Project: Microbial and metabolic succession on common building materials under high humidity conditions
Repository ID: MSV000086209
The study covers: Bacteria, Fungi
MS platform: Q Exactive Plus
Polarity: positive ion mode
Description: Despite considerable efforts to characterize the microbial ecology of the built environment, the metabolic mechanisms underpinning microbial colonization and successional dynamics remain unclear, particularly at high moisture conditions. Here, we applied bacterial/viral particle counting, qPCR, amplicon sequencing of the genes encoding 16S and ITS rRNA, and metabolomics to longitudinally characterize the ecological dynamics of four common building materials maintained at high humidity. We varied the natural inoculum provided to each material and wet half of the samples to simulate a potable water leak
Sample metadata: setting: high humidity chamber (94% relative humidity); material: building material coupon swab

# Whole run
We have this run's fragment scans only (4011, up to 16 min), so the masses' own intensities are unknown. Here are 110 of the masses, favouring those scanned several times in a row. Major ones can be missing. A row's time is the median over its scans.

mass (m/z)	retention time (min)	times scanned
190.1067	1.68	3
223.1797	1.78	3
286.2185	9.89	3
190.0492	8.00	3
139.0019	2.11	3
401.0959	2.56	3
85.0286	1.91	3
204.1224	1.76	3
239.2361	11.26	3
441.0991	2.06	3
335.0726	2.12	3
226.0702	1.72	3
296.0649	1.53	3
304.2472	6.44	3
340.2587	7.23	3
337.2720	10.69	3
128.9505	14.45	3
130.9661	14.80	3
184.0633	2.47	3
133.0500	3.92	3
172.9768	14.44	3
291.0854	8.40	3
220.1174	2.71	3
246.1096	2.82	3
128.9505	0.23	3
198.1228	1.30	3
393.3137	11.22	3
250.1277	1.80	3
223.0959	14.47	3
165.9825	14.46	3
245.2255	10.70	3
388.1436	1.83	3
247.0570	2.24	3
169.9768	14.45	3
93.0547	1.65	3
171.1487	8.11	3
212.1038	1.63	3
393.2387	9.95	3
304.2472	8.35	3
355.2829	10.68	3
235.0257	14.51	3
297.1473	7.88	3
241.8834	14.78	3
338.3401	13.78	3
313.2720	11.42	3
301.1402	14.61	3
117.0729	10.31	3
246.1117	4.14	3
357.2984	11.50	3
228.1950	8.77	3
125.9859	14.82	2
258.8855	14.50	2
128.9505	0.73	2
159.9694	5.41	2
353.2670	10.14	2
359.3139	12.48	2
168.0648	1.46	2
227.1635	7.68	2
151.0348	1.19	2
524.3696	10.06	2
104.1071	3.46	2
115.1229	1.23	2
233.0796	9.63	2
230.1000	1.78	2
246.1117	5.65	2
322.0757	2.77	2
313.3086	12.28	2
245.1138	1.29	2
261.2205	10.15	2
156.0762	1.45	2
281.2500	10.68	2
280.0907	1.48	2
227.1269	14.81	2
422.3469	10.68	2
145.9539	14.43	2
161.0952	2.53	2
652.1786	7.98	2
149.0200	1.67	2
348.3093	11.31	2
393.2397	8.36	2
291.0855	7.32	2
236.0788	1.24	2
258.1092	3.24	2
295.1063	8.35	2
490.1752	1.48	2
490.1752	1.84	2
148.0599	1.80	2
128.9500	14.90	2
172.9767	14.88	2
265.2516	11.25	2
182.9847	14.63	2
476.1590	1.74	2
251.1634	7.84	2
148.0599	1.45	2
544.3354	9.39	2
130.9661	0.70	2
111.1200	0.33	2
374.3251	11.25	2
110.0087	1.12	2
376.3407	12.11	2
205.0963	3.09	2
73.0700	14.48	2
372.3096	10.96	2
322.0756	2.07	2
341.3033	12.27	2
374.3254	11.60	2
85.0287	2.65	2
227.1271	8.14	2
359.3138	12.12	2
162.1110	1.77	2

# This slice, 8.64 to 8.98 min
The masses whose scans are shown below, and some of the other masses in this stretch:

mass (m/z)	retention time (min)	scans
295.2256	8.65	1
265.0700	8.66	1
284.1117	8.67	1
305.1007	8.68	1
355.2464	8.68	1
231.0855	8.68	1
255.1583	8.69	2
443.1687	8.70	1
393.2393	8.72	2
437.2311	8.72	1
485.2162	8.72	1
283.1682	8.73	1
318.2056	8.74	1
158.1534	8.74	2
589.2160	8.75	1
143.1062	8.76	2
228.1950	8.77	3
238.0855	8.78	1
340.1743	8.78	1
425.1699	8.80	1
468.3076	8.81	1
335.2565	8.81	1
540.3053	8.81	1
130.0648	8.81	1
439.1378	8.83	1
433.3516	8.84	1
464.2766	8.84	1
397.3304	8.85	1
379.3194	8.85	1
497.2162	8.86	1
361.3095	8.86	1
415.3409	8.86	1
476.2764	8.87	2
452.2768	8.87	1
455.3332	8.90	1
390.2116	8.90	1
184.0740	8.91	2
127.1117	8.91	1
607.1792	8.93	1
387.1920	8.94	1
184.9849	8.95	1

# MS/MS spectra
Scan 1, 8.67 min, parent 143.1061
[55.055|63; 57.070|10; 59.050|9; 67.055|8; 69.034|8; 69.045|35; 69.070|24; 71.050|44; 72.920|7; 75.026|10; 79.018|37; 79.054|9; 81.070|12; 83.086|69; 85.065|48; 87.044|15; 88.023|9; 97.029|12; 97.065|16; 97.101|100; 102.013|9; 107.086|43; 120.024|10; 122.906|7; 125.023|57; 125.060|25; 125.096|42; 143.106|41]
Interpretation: Likely formula C8H14O2 ([M+H]+, ion C8H15O2+). Confidence 0.92.
Candidates for C8H14O2 [M+H]+, with the chance of each:
Cyclohexyl acetate, CC(=O)OC1CCCCC1 24%
hex-2-enyl acetate, CCCC=CCOC(C)=O 8%
Cyclohexylacetic acid, O=C(O)CC1CCCCC1 7%
CCCC1CCCC(=O)O1 5%
gamma-Octanolactone, CCCCC1CCC(=O)O1 4%
other 52%
Peaks:
m/z 55.055 C4H7+
m/z 57.070 C4H9+
m/z 59.050 C3H7O+
m/z 67.055 C5H7+
m/z 69.034 C4H5O+
m/z 69.070 C5H9+
m/z 71.050 C4H7O+
m/z 79.054 C6H7+
m/z 81.070 C6H9+
m/z 83.086 C6H11+
m/z 85.065 C5H9O+
m/z 87.044 C4H7O2+
m/z 97.065 C6H9O+
m/z 97.101 C7H13+
m/z 107.086 C8H11+
m/z 125.096 C8H13O+
m/z 143.106 C8H15O2+ (precursor)

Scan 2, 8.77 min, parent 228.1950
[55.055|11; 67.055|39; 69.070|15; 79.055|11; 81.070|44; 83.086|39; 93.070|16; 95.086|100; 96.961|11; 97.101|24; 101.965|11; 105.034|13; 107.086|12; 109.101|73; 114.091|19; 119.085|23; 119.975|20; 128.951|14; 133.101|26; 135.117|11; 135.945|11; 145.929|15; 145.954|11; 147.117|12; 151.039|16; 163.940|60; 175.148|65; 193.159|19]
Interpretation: Composition C13H26NO2+; not identified further. Confidence 1.00.
Peaks:
m/z 55.055 C4H7+
m/z 67.055 C5H7+
m/z 69.070 C5H9+
m/z 79.055 C6H7+
m/z 81.070 C6H9+
m/z 83.086 C6H11+
m/z 93.070 C7H9+
m/z 95.086 C7H11+
m/z 97.101 C7H13+
m/z 107.086 C8H11+
m/z 109.101 C8H13+
m/z 114.091 C6H12NO+
m/z 119.085 C9H11+
m/z 133.101 C10H13+
m/z 135.117 C10H15+
m/z 147.117 C11H15+
m/z 175.148 C13H19+
m/z 193.159 C13H21O+

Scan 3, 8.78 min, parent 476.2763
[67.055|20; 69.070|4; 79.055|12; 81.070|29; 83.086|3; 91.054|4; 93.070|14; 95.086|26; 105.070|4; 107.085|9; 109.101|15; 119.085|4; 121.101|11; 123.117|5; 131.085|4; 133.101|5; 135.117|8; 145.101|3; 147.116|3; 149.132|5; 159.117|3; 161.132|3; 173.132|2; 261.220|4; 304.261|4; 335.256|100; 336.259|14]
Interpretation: Level 3: LPE 18:3 | C23H42NO7P | [M+H]+. Double-bond position and branching are not determined.
Peaks:
m/z 67.055 C5H7+
m/z 79.055 C6H7+
m/z 81.070 C6H9+
m/z 91.054 C7H7+
m/z 93.070 C7H9+
m/z 95.086 C7H11+
m/z 105.070 C8H9+
m/z 107.085 C8H11+
m/z 109.101 C8H13+
m/z 119.085 C9H11+
m/z 121.101 C9H13+
m/z 123.117 C9H15+
m/z 133.101 C10H13+
m/z 135.117 C10H15+
m/z 149.132 C11H17+

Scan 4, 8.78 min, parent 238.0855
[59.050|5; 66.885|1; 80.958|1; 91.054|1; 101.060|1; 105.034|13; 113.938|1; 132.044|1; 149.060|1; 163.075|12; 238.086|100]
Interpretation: Composition C15H12NO2+; not identified further.

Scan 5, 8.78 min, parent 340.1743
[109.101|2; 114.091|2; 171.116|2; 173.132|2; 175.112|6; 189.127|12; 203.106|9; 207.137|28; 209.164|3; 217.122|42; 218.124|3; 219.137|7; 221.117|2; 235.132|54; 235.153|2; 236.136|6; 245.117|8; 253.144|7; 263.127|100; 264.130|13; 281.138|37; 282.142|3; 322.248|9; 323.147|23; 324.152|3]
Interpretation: Likely formula C17H22O6 ([M+NH4]+, ion C17H26NO6+). Confidence 0.99.
Peaks:
m/z 175.112 C12H15O+
m/z 189.127 C13H17O+
m/z 203.106 C13H15O2+
m/z 207.137 C13H19O2+
m/z 217.122 C14H17O2+
m/z 219.137 C14H19O2+
m/z 235.132 C14H19O3+
m/z 245.117 C15H17O3+
m/z 253.144 C14H21O4+
m/z 263.127 C15H19O4+
m/z 281.138 C15H21O5+
m/z 323.147 C17H23O6+

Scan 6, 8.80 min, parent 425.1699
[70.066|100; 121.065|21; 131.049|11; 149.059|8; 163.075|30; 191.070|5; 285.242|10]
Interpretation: Best ion formula, uncertain: C23H25N2O6+. Confidence 0.66.
Peaks:
m/z 70.066 C4H8N+
m/z 121.065 C8H9O+
m/z 131.049 C9H7O+
m/z 149.059 C9H9O2+
m/z 163.075 C10H11O2+
m/z 191.070 C11H11O3+

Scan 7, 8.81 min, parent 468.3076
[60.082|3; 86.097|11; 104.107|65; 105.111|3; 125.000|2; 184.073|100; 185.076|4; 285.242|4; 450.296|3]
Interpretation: Level 3: LPC 14:0 | C22H46NO7P | [M+H]+.
Peaks:
m/z 86.097 C5H12N+
m/z 104.107 C5H14NO+
m/z 184.073 C5H15NO4P+

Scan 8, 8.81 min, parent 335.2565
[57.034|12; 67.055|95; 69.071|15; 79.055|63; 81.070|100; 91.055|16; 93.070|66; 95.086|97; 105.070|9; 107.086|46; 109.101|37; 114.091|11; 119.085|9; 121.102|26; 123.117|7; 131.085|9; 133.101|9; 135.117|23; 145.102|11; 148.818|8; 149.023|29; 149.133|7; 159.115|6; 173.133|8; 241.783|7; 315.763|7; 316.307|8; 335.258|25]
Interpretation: Composition C21H35O3+; not identified further. May be an in-source fragment. Confidence 1.00.
Peaks:
m/z 57.034 C3H5O+
m/z 67.055 C5H7+
m/z 69.071 C5H9+
m/z 79.055 C6H7+
m/z 81.070 C6H9+
m/z 91.055 C7H7+
m/z 93.070 C7H9+
m/z 95.086 C7H11+
m/z 105.070 C8H9+
m/z 107.086 C8H11+
m/z 109.101 C8H13+
m/z 119.085 C9H11+
m/z 121.102 C9H13+
m/z 123.117 C9H15+
m/z 131.085 C10H11+
m/z 133.101 C10H13+
m/z 135.117 C10H15+
m/z 145.102 C11H13+
m/z 149.133 C11H17+
m/z 173.133 C13H17+
m/z 335.258 C21H35O3+ (precursor)

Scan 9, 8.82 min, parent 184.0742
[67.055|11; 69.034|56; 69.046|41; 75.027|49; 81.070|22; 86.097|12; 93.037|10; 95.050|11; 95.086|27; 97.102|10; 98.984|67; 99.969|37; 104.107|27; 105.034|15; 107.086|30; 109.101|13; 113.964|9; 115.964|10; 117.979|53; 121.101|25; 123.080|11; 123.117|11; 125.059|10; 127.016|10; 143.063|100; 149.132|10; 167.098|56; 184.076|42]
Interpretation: Composition C12H10NO+; not identified further. May be an in-source fragment. Some main peaks are unassigned, so the spectrum may be mixed.

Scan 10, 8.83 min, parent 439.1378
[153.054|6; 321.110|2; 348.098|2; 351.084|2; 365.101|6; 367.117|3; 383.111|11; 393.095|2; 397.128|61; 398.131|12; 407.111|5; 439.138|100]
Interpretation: Composition C24H23O8+; not identified further. Confidence 1.00. Likely class: Coumarins and derivatives.
Peaks:
m/z 153.054 C8H9O3+
m/z 365.101 C21H17O6+
m/z 367.117 C21H19O6+
m/z 383.111 C21H19O7+
m/z 397.128 C22H21O7+
m/z 407.111 C23H19O7+
m/z 439.138 C24H23O8+ (precursor)

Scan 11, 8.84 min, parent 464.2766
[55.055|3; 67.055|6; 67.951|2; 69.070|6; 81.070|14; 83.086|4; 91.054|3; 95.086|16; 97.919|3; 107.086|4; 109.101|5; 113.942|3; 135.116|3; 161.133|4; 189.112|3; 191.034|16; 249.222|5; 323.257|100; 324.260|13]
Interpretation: Level 3: LPE 17:2 | C22H42NO7P | [M+H]+.
Peaks:
m/z 67.055 C5H7+
m/z 69.070 C5H9+
m/z 81.070 C6H9+
m/z 95.086 C7H11+
m/z 107.086 C8H11+
m/z 109.101 C8H13+
m/z 191.034 C10H7O4+
m/z 249.222 C17H29O+
m/z 323.257 C20H35O3+

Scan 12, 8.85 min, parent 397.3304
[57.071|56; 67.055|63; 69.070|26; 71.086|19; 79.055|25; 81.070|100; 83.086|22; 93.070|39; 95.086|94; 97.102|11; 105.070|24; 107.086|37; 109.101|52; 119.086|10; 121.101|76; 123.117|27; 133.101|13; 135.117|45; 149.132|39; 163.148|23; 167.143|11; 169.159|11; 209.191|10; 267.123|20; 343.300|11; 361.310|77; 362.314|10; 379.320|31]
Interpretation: Level 3: related to FA 20:2, with +C4H8O2 (+88.0524 Da). Formula C24H44O4, [M+H]+. The scaffold is a hypothesis.
Peaks:
m/z 67.055 C5H7+
m/z 79.055 C6H7+
m/z 81.070 C6H9+
m/z 83.086 C6H11+
m/z 93.070 C7H9+
m/z 95.086 C7H11+
m/z 97.102 C7H13+
m/z 105.070 C8H9+
m/z 107.086 C8H11+
m/z 109.101 C8H13+
m/z 119.086 C9H11+
m/z 121.101 C9H13+
m/z 123.117 C9H15+
m/z 133.101 C10H13+
m/z 135.117 C10H15+
m/z 149.132 C11H17+
m/z 163.148 C12H19+
m/z 361.310 C24H41O2+
m/z 379.320 C24H43O3+

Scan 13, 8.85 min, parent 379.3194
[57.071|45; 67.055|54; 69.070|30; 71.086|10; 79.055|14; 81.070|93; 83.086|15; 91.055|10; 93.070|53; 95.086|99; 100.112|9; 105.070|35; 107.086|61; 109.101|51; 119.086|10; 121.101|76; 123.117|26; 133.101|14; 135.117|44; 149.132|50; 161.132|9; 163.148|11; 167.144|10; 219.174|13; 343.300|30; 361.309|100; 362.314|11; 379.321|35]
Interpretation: Appears at about the same time as scan 12, and the two masses fit one molecule, C24H44O4, as [M+H]+ there and [M+H-H2O]+ here. That would make the ion C24H43O3+.
Peaks:
m/z 67.055 C5H7+
m/z 79.055 C6H7+
m/z 81.070 C6H9+
m/z 83.086 C6H11+
m/z 91.055 C7H7+
m/z 93.070 C7H9+
m/z 95.086 C7H11+
m/z 105.070 C8H9+
m/z 107.086 C8H11+
m/z 109.101 C8H13+
m/z 119.086 C9H11+
m/z 121.101 C9H13+
m/z 123.117 C9H15+
m/z 133.101 C10H13+
m/z 135.117 C10H15+
m/z 149.132 C11H17+
m/z 161.132 C12H17+
m/z 163.148 C12H19+
m/z 167.144 C11H19O+
m/z 219.174 C15H23O+
m/z 343.300 C24H39O+
m/z 361.309 C24H41O2+
m/z 379.321 C24H43O3+ (precursor)

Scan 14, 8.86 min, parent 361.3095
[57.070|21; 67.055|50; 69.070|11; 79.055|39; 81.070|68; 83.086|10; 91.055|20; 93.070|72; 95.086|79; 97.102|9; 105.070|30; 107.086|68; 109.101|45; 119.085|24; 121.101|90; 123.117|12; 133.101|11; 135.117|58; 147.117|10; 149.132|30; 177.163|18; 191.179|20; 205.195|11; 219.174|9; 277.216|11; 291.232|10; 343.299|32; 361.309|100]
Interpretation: Appears at about the same time as scan 12, and together they fit one molecule, C24H44O4, as [M+H]+ there and [M+H-2H2O]+ here. The ion is then C24H41O2+.
Peaks:
m/z 57.070 C4H9+
m/z 67.055 C5H7+
m/z 69.070 C5H9+
m/z 79.055 C6H7+
m/z 81.070 C6H9+
m/z 83.086 C6H11+
m/z 91.055 C7H7+
m/z 93.070 C7H9+
m/z 95.086 C7H11+
m/z 97.102 C7H13+
m/z 105.070 C8H9+
m/z 107.086 C8H11+
m/z 109.101 C8H13+
m/z 119.085 C9H11+
m/z 121.101 C9H13+
m/z 123.117 C9H15+
m/z 133.101 C10H13+
m/z 135.117 C10H15+
m/z 147.117 C11H15+
m/z 149.132 C11H17+
m/z 177.163 C13H21+
m/z 191.179 C14H23+
m/z 205.195 C15H25+
m/z 219.174 C15H23O+
m/z 277.216 C18H29O2+
m/z 291.232 C19H31O2+
m/z 343.299 C24H39O+
m/z 361.309 C24H41O2+ (precursor)

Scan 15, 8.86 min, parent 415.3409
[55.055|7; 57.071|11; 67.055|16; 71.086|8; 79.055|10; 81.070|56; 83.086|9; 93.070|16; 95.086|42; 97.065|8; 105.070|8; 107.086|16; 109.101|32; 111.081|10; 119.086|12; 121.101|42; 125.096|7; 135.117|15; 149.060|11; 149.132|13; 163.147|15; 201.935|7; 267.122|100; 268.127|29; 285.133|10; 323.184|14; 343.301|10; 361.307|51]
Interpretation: Likely formula C24H46O5 ([M+H]+, ion C24H47O5+). Confidence 0.80.
Peaks:
m/z 55.055 C4H7+
m/z 57.071 C4H9+
m/z 67.055 C5H7+
m/z 71.086 C5H11+
m/z 79.055 C6H7+
m/z 81.070 C6H9+
m/z 83.086 C6H11+
m/z 93.070 C7H9+
m/z 95.086 C7H11+
m/z 97.065 C6H9O+
m/z 105.070 C8H9+
m/z 107.086 C8H11+
m/z 109.101 C8H13+
m/z 111.081 C7H11O+
m/z 119.086 C9H11+
m/z 121.101 C9H13+
m/z 125.096 C8H13O+
m/z 135.117 C10H15+
m/z 149.060 C9H9O2+
m/z 149.132 C11H17+
m/z 163.147 C12H19+
m/z 343.301 C24H39O+

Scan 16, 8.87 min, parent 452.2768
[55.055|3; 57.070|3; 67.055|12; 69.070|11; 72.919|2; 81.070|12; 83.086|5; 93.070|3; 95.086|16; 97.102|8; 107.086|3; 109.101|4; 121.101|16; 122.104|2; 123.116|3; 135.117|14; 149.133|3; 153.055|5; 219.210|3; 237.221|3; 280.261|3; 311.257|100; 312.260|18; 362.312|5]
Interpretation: Level 3: LPE 16:1 | C21H42NO7P | [M+H]+. Double-bond position and branching are not determined.
Peaks:
m/z 67.055 C5H7+
m/z 69.070 C5H9+
m/z 81.070 C6H9+
m/z 83.086 C6H11+
m/z 95.086 C7H11+
m/z 97.102 C7H13+
m/z 109.101 C8H13+
m/z 121.101 C9H13+
m/z 135.117 C10H15+
m/z 153.055 C8H9O3+
m/z 311.257 C19H35O3+

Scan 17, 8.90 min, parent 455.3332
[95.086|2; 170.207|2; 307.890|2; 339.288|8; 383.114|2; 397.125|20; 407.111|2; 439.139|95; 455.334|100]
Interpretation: Best ion formula, uncertain: C24H48NaO6+. Another ion of the same compound would help confirm this. Some main peaks are unassigned, so the spectrum may be mixed.

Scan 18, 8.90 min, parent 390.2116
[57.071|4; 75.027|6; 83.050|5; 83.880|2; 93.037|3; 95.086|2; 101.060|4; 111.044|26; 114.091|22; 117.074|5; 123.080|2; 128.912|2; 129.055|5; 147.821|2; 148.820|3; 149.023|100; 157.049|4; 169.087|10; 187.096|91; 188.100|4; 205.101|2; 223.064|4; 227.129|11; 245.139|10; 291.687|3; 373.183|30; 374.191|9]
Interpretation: Composition C18H32NO8+; not identified further. Confidence 0.97.
Peaks:
m/z 83.050 C5H7O+
m/z 101.060 C5H9O2+
m/z 111.044 C6H7O2+
m/z 129.055 C6H9O3+
m/z 149.023 C8H5O3+
m/z 169.087 C9H13O3+
m/z 187.096 C9H15O4+
m/z 245.139 C12H21O5+

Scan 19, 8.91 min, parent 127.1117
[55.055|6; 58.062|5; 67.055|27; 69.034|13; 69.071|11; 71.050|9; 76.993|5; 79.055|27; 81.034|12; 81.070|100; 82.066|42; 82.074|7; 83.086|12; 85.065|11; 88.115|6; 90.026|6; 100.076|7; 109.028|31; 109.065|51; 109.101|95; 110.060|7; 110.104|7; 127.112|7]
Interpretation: Likely formula C8H14O ([M+H]+, ion C8H15O+). Confidence 0.91.
Peaks:
m/z 55.055 C4H7+
m/z 67.055 C5H7+
m/z 69.034 C4H5O+
m/z 69.071 C5H9+
m/z 71.050 C4H7O+
m/z 79.055 C6H7+
m/z 81.070 C6H9+
m/z 83.086 C6H11+
m/z 85.065 C5H9O+
m/z 109.101 C8H13+
m/z 127.112 C8H15O+ (precursor)

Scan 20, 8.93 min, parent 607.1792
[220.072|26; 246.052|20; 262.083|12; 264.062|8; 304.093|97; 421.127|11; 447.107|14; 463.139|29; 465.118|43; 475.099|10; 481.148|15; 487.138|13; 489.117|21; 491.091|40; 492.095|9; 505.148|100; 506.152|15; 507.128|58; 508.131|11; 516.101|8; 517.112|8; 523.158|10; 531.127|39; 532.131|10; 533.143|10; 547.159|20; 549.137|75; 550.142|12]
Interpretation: Composition C32H31O12+; not identified further. Confidence 0.98. Likely class: Naphthopyrans.
Peaks:
m/z 220.072 C12H12O4+•
m/z 246.052 C13H10O5+•
m/z 262.083 C14H14O5+•
m/z 304.093 C16H16O6+•
m/z 421.127 C24H21O7+
m/z 447.107 C25H19O8+
m/z 463.139 C26H23O8+
m/z 465.118 C25H21O9+
m/z 481.148 C26H25O9+
m/z 487.138 C28H23O8+
m/z 489.117 C27H21O9+
m/z 505.148 C28H25O9+
m/z 507.128 C27H23O10+
m/z 517.112 C28H21O10+
m/z 523.158 C28H27O10+
m/z 531.127 C29H23O10+
m/z 533.143 C29H25O10+
m/z 547.159 C30H27O10+
m/z 549.137 C29H25O11+

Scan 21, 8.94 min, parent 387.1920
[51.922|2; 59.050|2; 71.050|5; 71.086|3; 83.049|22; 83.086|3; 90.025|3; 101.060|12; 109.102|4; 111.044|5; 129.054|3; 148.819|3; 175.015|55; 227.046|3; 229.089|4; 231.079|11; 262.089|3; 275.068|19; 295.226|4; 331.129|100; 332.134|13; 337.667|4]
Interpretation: Best ion formula, uncertain: C21H27N2O5+. Confidence 0.75.
Peaks:
m/z 71.050 C4H7O+
m/z 83.049 C5H7O+
m/z 101.060 C5H9O2+
m/z 109.102 C8H13+
m/z 111.044 C6H7O2+
m/z 331.129 C17H19N2O5+

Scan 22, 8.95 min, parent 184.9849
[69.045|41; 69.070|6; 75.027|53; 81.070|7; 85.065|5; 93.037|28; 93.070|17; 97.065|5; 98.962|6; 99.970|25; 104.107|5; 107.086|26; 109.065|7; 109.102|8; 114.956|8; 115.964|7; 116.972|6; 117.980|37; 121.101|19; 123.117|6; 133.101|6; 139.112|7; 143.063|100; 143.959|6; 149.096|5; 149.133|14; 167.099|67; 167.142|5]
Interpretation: Unassigned.

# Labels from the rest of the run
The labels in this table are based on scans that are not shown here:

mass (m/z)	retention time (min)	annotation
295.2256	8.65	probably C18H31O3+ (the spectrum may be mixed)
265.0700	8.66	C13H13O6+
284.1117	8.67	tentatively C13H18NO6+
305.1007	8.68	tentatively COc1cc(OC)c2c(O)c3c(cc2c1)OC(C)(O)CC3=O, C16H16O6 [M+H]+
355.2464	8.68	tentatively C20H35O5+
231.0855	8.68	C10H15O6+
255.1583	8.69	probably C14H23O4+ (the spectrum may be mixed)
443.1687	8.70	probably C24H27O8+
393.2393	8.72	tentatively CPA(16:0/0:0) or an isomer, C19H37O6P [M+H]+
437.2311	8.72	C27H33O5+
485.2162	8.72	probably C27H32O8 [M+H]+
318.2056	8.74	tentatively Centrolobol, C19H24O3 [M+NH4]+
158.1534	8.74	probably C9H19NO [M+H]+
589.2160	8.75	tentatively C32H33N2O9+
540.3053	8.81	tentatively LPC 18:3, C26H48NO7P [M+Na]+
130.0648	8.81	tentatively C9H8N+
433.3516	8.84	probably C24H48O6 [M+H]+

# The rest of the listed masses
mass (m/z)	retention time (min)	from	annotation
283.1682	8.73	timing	probably [M+H-H2O]+ of the molecule that gives 318.2056 (tentatively Centrolobol)
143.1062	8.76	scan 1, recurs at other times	probably C8H14O2 [M+H]+ (perhaps background, or a peak's tail)
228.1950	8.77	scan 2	C13H26NO2+
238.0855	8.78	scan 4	probably C15H12NO2+
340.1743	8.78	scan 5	probably C17H22O6 [M+NH4]+
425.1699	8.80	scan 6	tentatively C23H25N2O6+
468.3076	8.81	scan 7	LPC 14:0, C22H46NO7P [M+H]+
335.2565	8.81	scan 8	C21H35O3+
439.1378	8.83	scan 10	C24H23O8+
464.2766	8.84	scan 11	LPE 17:2, C22H42NO7P [M+H]+
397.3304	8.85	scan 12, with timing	probably [M+H-2H2O]+ of the molecule that gives 433.3516 (C24H48O6)
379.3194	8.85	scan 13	probably C24H42O3 [M+H]+
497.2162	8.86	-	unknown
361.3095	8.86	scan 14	C24H41O2+
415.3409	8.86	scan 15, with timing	probably [M+H-H2O]+ of the molecule that gives 433.3516 (C24H48O6)
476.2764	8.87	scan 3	LPE 18:3, C23H42NO7P [M+H]+
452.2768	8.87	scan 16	LPE 16:1, C21H42NO7P [M+H]+
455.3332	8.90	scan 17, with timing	probably [M+Na]+ of the molecule that gives 433.3516 (C24H48O6)
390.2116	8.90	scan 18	C18H32NO8+
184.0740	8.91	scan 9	probably C12H10NO+ (the spectrum may be mixed)
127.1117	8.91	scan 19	probably C8H14O [M+H]+
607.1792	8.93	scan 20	C32H31O12+
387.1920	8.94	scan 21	tentatively C21H27N2O5+
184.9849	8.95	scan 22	unknown

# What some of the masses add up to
- At 8.74 min, 2 masses probably come from one molecule, tentatively Centrolobol (C19H24O3): 318.2056 [M+NH4]+ and 283.1682 [M+H-H2O]+.
- At 8.84 min, 4 masses probably come from one molecule, C24H48O6: 433.3516 [M+H]+, 455.3332 [M+Na]+, 415.3409 [M+H-H2O]+ and 397.3304 [M+H-2H2O]+.